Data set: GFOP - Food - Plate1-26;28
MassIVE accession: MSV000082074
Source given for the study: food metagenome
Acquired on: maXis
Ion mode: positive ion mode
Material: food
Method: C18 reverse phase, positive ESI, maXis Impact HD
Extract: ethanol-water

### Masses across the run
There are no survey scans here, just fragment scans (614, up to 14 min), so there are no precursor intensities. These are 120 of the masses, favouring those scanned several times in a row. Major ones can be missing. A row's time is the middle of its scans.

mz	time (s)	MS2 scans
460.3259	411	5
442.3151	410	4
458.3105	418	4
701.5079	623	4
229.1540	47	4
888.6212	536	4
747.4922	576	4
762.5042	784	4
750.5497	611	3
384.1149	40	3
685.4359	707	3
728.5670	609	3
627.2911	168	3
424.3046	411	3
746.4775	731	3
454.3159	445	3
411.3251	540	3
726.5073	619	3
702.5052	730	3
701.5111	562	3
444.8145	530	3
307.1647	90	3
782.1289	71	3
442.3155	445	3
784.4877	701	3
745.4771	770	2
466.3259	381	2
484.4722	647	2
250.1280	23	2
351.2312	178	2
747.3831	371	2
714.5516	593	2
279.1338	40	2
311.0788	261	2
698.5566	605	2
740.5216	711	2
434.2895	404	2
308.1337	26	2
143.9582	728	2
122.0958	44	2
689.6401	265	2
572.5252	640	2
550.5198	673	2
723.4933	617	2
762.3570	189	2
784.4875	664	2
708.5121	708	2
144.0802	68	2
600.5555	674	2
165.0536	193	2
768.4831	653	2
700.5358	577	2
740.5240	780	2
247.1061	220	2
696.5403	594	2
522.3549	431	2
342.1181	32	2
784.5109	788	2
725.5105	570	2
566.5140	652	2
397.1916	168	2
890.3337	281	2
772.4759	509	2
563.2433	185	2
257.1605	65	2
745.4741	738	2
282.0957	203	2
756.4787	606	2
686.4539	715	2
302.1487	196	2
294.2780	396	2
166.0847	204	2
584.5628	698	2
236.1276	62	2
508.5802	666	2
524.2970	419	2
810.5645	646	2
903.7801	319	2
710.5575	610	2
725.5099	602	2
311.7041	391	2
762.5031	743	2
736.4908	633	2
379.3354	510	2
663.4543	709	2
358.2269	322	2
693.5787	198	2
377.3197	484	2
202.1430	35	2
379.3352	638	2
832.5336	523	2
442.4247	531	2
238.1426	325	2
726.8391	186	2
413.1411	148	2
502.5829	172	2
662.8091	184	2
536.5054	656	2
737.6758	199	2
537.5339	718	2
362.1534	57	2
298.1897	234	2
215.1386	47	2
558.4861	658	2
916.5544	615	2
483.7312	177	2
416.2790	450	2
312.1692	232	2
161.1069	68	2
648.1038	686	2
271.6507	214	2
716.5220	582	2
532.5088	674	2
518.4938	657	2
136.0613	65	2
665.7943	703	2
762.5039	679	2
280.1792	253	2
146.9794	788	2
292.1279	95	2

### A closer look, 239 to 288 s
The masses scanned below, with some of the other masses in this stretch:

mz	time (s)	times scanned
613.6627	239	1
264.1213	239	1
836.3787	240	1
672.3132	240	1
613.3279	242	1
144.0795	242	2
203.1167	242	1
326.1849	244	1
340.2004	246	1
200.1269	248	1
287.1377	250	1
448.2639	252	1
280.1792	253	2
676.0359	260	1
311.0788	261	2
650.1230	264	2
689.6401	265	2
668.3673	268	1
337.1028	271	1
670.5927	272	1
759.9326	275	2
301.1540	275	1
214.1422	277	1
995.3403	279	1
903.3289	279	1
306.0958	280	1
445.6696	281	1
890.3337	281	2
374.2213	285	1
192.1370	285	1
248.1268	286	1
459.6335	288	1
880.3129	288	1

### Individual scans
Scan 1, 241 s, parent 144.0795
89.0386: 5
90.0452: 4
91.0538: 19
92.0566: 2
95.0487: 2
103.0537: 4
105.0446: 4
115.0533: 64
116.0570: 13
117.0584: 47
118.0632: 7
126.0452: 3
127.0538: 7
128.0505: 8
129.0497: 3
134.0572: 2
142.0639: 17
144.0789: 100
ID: Composition C10H10N+; not identified further. Confidence 1.00. Class: Indoles and derivatives.
Peaks:
89.0386 = C7H5+ (C3H5N lost)
91.0538 = C7H7+ (C3H3N lost)
103.0537 = C8H7+ (C2H3N lost)
115.0533 = C9H7+ (CH3N lost)
127.0538 = C10H7+ (NH3 lost)
128.0505 = C9H6N+ (CH4 lost)
144.0789 = precursor

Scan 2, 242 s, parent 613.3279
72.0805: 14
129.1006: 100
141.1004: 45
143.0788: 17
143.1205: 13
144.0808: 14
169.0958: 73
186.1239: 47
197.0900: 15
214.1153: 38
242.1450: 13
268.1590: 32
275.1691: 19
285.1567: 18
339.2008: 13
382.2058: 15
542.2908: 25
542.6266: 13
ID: Fragments with one fitting formula: 144.0808 C10H10N+, 72.0805 C4H10N+.

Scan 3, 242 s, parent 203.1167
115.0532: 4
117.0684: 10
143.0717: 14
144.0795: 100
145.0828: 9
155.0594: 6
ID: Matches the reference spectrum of N-Acetyltryptamine. Formula C12H14N2O, ion [M+H]+, structure CC(=O)NCCc1c[nH]c2ccccc12. (Organoheterocyclic compounds / Indoles and derivatives).
Peaks:
115.0532 = C9H7+ (C3H8N2O lost)
117.0684 = C9H9+ (C3H6N2O lost)
144.0795 = C10H10N+ (piece *CCc1c[nH]c2ccccc12)
155.0594 = C10H7N2+

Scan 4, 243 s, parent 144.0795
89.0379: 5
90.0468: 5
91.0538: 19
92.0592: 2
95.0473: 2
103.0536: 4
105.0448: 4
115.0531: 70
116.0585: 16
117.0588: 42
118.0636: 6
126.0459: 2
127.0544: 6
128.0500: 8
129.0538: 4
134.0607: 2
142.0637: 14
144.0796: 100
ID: Composition C10H10N+; not identified further. Confidence 1.00. Class: Indoles and derivatives.
Peaks:
89.0379 = C7H5+ (C3H5N lost)
91.0538 = C7H7+ (C3H3N lost)
103.0536 = C8H7+ (C2H3N lost)
115.0531 = C9H7+ (CH3N lost)
127.0544 = C10H7+ (NH3 lost)
128.0500 = C9H6N+ (CH4 lost)
144.0796 = precursor

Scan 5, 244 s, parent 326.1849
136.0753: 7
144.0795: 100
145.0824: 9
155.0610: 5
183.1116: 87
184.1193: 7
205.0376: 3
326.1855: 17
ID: C19H24N3O2+; most likely C19H23N3O2 as [M+H]+. No structure assigned. Confidence 0.76. Class: Indoles and derivatives.
Peaks:
136.0753 = C8H10NO+
144.0795 = C10H10N+
155.0610 = C10H7N2+
183.1116 = C9H15N2O2+
326.1855 = precursor

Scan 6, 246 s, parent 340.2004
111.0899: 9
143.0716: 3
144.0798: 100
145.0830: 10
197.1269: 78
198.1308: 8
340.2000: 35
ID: Composition C20H26N3O2+; not identified further. Confidence 0.97.
Peaks:
111.0899 = C6H11N2+
144.0798 = C10H10N+
197.1269 = C10H17N2O2+
340.2000 = precursor

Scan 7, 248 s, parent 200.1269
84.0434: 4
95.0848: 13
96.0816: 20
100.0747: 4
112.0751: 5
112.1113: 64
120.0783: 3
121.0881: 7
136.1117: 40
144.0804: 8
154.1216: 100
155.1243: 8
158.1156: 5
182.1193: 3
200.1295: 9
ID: C10H18NO3+; most likely C10H17NO3 as [M+H]+. No structure assigned. Confidence 0.73. Class: Carboxylic acids and derivatives.
Peaks:
84.0434 = C4H6NO+
95.0848 = C7H11+
96.0816 = C6H10N+
112.0751 = C6H10NO+ (C4H8O2 lost)
112.1113 = C7H14N+ (C3H4O3 lost)
136.1117 = C9H14N+ (CH2O2 + H2O lost)
154.1216 = C9H16NO+ (CH2O2 lost)
158.1156 = C8H16NO2+ (C2H2O lost)
200.1295 = precursor
Candidates for C10H17NO3 [M+H]+, with the chance of each:
0.45 3-methyl-2-[[(Z)-4-oxopent-2-en-2-yl]amino]butanoic acid, CC(=O)C=C(C)NC(C(=O)O)C(C)C
0.55 not listed

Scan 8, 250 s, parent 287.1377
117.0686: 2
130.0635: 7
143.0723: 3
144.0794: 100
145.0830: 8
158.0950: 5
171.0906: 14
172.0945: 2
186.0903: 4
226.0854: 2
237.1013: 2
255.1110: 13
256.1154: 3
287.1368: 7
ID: C16H19N2O3+; most likely C16H18N2O3 as [M+H]+. No structure assigned. Confidence 0.86. Class: Indoles and derivatives.
Peaks:
130.0635 = C9H8N+
144.0794 = C10H10N+
158.0950 = C11H12N+
171.0906 = C11H11N2+
186.0903 = C12H12NO+
255.1110 = C15H15N2O2+ (CH4O lost)
287.1368 = precursor

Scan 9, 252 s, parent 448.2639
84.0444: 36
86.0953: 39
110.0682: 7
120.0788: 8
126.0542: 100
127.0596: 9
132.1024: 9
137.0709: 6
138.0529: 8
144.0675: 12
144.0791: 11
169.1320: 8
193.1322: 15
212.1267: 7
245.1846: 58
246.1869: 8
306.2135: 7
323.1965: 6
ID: Losses from the precursor: C8H13NO5 to 245.1846. Fragments with one fitting formula: 86.0953 C5H12N+, 84.0444 C4H6NO+. Often a marker: 86.0953 (leucine or isoleucine immonium), 84.0444 (glutamate or glutamine fragment); isomers are possible. Candidate ion formulas, none certain: C20H38N3O8+, score 0.15.

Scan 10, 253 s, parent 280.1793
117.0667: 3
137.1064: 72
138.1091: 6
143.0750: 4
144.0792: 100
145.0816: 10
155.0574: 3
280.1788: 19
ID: C18H22N3+; most likely C18H21N3 as [M+H]+. No structure assigned. Confidence 0.74.
Peaks:
137.1064 = C8H13N2+
144.0792 = C10H10N+
280.1788 = precursor

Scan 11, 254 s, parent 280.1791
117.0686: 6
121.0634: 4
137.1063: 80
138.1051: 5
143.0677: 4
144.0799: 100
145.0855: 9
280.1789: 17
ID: C18H22N3+; most likely C18H21N3 as [M+H]+. No structure assigned. Confidence 0.75.
Peaks:
117.0686 = C9H9+
137.1063 = C8H13N2+
144.0799 = C10H10N+
280.1789 = precursor

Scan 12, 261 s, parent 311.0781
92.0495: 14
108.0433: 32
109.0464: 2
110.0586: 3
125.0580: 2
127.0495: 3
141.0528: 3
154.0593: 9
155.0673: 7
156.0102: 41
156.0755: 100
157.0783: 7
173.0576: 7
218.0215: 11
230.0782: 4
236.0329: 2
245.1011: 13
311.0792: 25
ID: Likely Sulfadimethoxine, COc1cc(NS(=O)(=O)c2ccc(N)cc2)nc(OC)n1 (C12H14N4O4S, [M+H]+). Confidence 0.79. Class: Benzene and substituted derivatives.
Peaks:
92.0495 = C6H6N+ (piece *c1ccc(N)cc1)
108.0433 = C6H6NO+
154.0593 = C6H8N3O2+ (piece *Nc1cc(OC)nc(OC)n1)
156.0102 = C6H6NO2S+ (piece *S(=O)(=O)c1ccc(N)cc1)
156.0755 = C6H10N3O2+ (piece *Nc1cc(OC)nc(OC)n1)
218.0215 = C6H8N3O4S+ (piece *S(=O)(=O)Nc1cc(OC)nc(OC)n1)
245.1011 = C12H13N4O2+ (H2O2S lost)
311.0792 = precursor
Candidates for C12H14N4O4S [M+H]+, with the chance of each:
0.79 Sulfadimethoxine, COc1cc(NS(=O)(=O)c2ccc(N)cc2)nc(OC)n1
0.09 sulphamoprine, COc1cc(OC)nc(NS(=O)(=O)c2ccc(N)cc2)n1
0.05 Sulfadoxine, COc1ncnc(NS(=O)(=O)c2ccc(N)cc2)c1OC
0.07 not listed

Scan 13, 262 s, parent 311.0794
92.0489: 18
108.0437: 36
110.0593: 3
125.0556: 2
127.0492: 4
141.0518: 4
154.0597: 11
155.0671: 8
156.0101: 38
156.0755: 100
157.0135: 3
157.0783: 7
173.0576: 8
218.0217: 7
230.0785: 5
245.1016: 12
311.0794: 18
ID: Likely Sulfadimethoxine, COc1cc(NS(=O)(=O)c2ccc(N)cc2)nc(OC)n1 (C12H14N4O4S, [M+H]+). Confidence 0.79. Class: Benzene and substituted derivatives.
Peaks:
92.0489 = C6H6N+ (piece *c1ccc(N)cc1)
108.0437 = C6H6NO+
154.0597 = C6H8N3O2+ (piece *Nc1cc(OC)nc(OC)n1)
156.0101 = C6H6NO2S+ (piece *S(=O)(=O)c1ccc(N)cc1)
156.0755 = C6H10N3O2+ (piece *Nc1cc(OC)nc(OC)n1)
218.0217 = C6H8N3O4S+ (piece *S(=O)(=O)Nc1cc(OC)nc(OC)n1)
245.1016 = C12H13N4O2+ (H2O2S lost)
311.0794 = precursor
Candidates for C12H14N4O4S [M+H]+, with the chance of each:
0.79 Sulfadimethoxine, COc1cc(NS(=O)(=O)c2ccc(N)cc2)nc(OC)n1
0.09 sulphamoprine, COc1cc(OC)nc(NS(=O)(=O)c2ccc(N)cc2)n1
0.05 Sulfadoxine, COc1ncnc(NS(=O)(=O)c2ccc(N)cc2)c1OC
0.07 not listed

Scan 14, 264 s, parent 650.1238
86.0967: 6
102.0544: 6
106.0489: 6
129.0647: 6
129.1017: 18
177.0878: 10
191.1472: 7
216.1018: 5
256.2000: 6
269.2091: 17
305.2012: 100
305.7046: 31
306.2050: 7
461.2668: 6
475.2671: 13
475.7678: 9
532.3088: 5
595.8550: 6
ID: Fragments with one fitting formula: 106.0489 C3H8NO3+, 102.0544 C4H8NO2+, 86.0967 C5H12N+.

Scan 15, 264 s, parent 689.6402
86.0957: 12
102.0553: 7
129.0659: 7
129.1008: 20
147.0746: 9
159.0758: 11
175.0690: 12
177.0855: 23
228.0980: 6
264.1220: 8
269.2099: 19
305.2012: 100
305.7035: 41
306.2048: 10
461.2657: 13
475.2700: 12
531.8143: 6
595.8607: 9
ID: Fragments with one fitting formula: 147.0746 C5H11N2O3+, 102.0553 C4H8NO2+, 86.0957 C5H12N+.

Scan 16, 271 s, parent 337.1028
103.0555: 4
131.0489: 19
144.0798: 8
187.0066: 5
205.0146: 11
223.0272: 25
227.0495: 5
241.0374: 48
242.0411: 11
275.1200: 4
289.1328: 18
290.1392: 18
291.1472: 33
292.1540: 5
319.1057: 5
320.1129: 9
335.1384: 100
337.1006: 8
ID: Ion formula probably C18H18NaO5+. A better scan would help confirm this. Much of the strong signal is not assigned to this ion.

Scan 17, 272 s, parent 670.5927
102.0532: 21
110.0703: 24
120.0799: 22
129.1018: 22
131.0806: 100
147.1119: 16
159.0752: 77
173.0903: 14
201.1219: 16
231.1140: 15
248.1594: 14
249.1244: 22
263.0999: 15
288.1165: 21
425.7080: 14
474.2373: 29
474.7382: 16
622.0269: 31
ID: Fragments with one fitting formula: 102.0532 C4H8NO2+.

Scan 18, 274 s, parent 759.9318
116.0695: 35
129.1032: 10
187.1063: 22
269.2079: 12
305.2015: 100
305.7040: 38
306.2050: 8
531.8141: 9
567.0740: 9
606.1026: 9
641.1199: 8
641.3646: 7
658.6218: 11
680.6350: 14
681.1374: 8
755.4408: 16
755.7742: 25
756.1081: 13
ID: Fragments with one fitting formula: 129.1032 C6H13N2O+, 116.0695 C5H10NO2+.

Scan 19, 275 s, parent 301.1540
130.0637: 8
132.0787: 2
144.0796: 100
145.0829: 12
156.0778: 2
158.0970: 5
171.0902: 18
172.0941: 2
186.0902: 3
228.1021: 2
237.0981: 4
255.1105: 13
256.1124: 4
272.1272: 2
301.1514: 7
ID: C17H21N2O3+; most likely C17H20N2O3 as [M+H]+. No structure assigned. Confidence 0.91.
Peaks:
130.0637 = C9H8N+
144.0796 = C10H10N+
158.0970 = C11H12N+
171.0902 = C11H11N2+
255.1105 = C15H15N2O2+ (C2H6O lost)
301.1514 = precursor
Candidates for C17H20N2O3 [M+H]+, with the chance of each:
0.14 CCOC(=O)C(C(C)=O)C1NCCc2c1[nH]c1ccccc21
0.10 CCOC(=O)C1CNCC(C(C)=O)c2c1[nH]c1ccccc21
0.06 CCOC(=O)CC(=O)CC1NCCc2c1[nH]c1ccccc21
0.04 CCOC(=O)CC(=O)C=CNCCc1c[nH]c2ccccc12
0.04 CCOC(=O)C(C=NCCc1c[nH]c2ccccc12)C(C)=O (in silico)
0.62 not listed

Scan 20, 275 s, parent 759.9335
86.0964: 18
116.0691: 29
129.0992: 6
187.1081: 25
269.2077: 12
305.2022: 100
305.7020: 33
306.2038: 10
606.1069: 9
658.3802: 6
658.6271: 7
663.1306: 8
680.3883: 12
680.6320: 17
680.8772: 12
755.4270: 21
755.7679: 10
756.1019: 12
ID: Fragments with one fitting formula: 116.0691 C5H10NO2+, 86.0964 C5H12N+. Often a marker: 86.0964 (leucine or isoleucine immonium); isomers are possible.

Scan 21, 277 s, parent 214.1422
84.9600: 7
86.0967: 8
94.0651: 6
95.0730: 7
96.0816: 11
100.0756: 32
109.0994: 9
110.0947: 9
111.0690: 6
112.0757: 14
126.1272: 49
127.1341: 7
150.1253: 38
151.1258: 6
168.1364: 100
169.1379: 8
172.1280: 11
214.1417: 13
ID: C11H20NO3+; most likely C11H19NO3 as [M+H]+. No structure assigned. Confidence 0.96. Class: Carboxylic acids and derivatives.
Peaks:
86.0967 = C5H12N+
94.0651 = C6H8N+
96.0816 = C6H10N+
100.0756 = C5H10NO+
109.0994 = C8H13+
110.0947 = C7H12N+
112.0757 = C6H10NO+
126.1272 = C8H16N+ (C3H4O3 lost)
168.1364 = C10H18NO+ (CH2O2 lost)
214.1417 = precursor
Candidates for C11H19NO3 [M+H]+, with the chance of each:
0.15 4-methyl-2-[[(Z)-4-oxopent-2-en-2-yl]amino]pentanoic acid, CC(=O)C=C(C)NC(CC(C)C)C(=O)O
0.09 CCC(C)C(NC(C)=CC(C)=O)C(=O)O (in silico)
0.76 not listed

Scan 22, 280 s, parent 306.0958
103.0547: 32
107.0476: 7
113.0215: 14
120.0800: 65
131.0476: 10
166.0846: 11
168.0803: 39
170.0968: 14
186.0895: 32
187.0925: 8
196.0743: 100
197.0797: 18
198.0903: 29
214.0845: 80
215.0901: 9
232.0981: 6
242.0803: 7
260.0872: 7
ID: C15H16NO6+; most likely C15H15NO6 as [M+H]+. No structure assigned. Confidence 0.83.
Peaks:
103.0547 = C8H7+
107.0476 = C7H7O+
113.0215 = C5H5O3+
120.0800 = C8H10N+
131.0476 = C9H7O+
166.0846 = C9H12NO2+
168.0803 = C12H10N+
170.0968 = C12H12N+
186.0895 = C12H12NO+
196.0743 = C13H10NO+
198.0903 = C13H12NO+
214.0845 = C13H12NO2+ (C2H4O4 lost)
232.0981 = C13H14NO3+ (C2H2O3 lost)
242.0803 = C14H12NO3+ (CH2O2 + H2O lost)

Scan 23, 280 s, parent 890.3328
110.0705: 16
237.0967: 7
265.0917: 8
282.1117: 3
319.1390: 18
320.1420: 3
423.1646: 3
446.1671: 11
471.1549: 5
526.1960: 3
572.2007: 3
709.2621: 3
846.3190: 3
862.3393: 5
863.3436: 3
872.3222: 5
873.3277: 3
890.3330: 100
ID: Losses from the precursor: H2O to 872.3222, CO to 862.3393.

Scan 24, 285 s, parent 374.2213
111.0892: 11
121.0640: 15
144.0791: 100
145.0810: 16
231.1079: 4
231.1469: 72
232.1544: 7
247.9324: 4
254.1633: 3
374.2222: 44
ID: Composition C24H28N3O+; not identified further. Confidence 0.98. Class: Indoles and derivatives.
Peaks:
121.0640 = C8H9O+
144.0791 = C10H10N+
231.1469 = C14H19N2O+
374.2222 = precursor

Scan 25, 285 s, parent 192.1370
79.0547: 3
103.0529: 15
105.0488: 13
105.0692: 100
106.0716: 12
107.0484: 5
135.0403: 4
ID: Composition C12H18NO+; not identified further. Confidence 1.00.
Peaks:
103.0529 = C8H7+ (C4H11NO lost)
105.0692 = C8H9+ (C4H9NO lost)
107.0484 = C7H7O+ (C5H11N lost)

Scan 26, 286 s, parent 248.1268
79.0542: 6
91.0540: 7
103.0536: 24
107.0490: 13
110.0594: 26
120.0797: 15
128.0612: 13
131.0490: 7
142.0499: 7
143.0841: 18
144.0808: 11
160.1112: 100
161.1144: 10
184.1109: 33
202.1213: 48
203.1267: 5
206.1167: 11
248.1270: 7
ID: C14H18NO3+; most likely C14H17NO3 as [M+H]+. No structure assigned. Confidence 0.95. Class: Carboxylic acids and derivatives.
Peaks:
79.0542 = C6H7+
91.0540 = C7H7+
103.0536 = C8H7+
107.0490 = C7H7O+
110.0594 = C6H8NO+
120.0797 = C8H10N+
131.0490 = C9H7O+
142.0499 = C6H8NO3+
143.0841 = C11H11+
144.0808 = C10H10N+
160.1112 = C11H14N+ (C3H4O3 lost)
184.1109 = C13H14N+ (CH2O2 + H2O lost)
202.1213 = C13H16NO+ (CH2O2 lost)
206.1167 = C12H16NO2+ (C2H2O lost)
248.1270 = precursor
Candidates for C14H17NO3 [M+H]+, with the chance of each:
0.44 2-(4-oxopent-2-en-2-ylamino)-3-phenylpropanoic acid, CC(=O)C=C(C)NC(Cc1ccccc1)C(=O)O
0.56 not listed

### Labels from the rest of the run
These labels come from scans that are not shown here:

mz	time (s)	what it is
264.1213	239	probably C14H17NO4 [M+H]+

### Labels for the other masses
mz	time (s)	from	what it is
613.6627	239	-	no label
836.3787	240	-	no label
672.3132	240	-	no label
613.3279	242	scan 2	no label
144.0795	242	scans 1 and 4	C10H10N+
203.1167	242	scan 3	putatively N-Acetyltryptamine, C12H14N2O [M+H]+
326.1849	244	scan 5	probably C19H23N3O2 [M+H]+
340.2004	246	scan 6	C20H26N3O2+
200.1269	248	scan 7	probably C10H17NO3 [M+H]+
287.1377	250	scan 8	probably C16H18N2O3 [M+H]+
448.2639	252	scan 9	no label
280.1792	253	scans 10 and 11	probably C18H21N3 [M+H]+
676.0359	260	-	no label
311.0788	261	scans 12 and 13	likely Sulfadimethoxine, C12H14N4O4S [M+H]+, often an added standard
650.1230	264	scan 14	no label
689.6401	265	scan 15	no label
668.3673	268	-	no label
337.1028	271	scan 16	tentatively C18H18NaO5+ (the spectrum may be mixed)
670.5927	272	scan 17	no label
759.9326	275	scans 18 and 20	no label
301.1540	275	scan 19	probably C17H20N2O3 [M+H]+
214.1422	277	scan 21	probably C11H19NO3 [M+H]+
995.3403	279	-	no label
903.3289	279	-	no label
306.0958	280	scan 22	probably C15H15NO6 [M+H]+
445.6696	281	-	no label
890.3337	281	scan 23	no label
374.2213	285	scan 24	C24H28N3O+
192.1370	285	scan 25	C12H18NO+
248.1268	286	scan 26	probably C14H17NO3 [M+H]+
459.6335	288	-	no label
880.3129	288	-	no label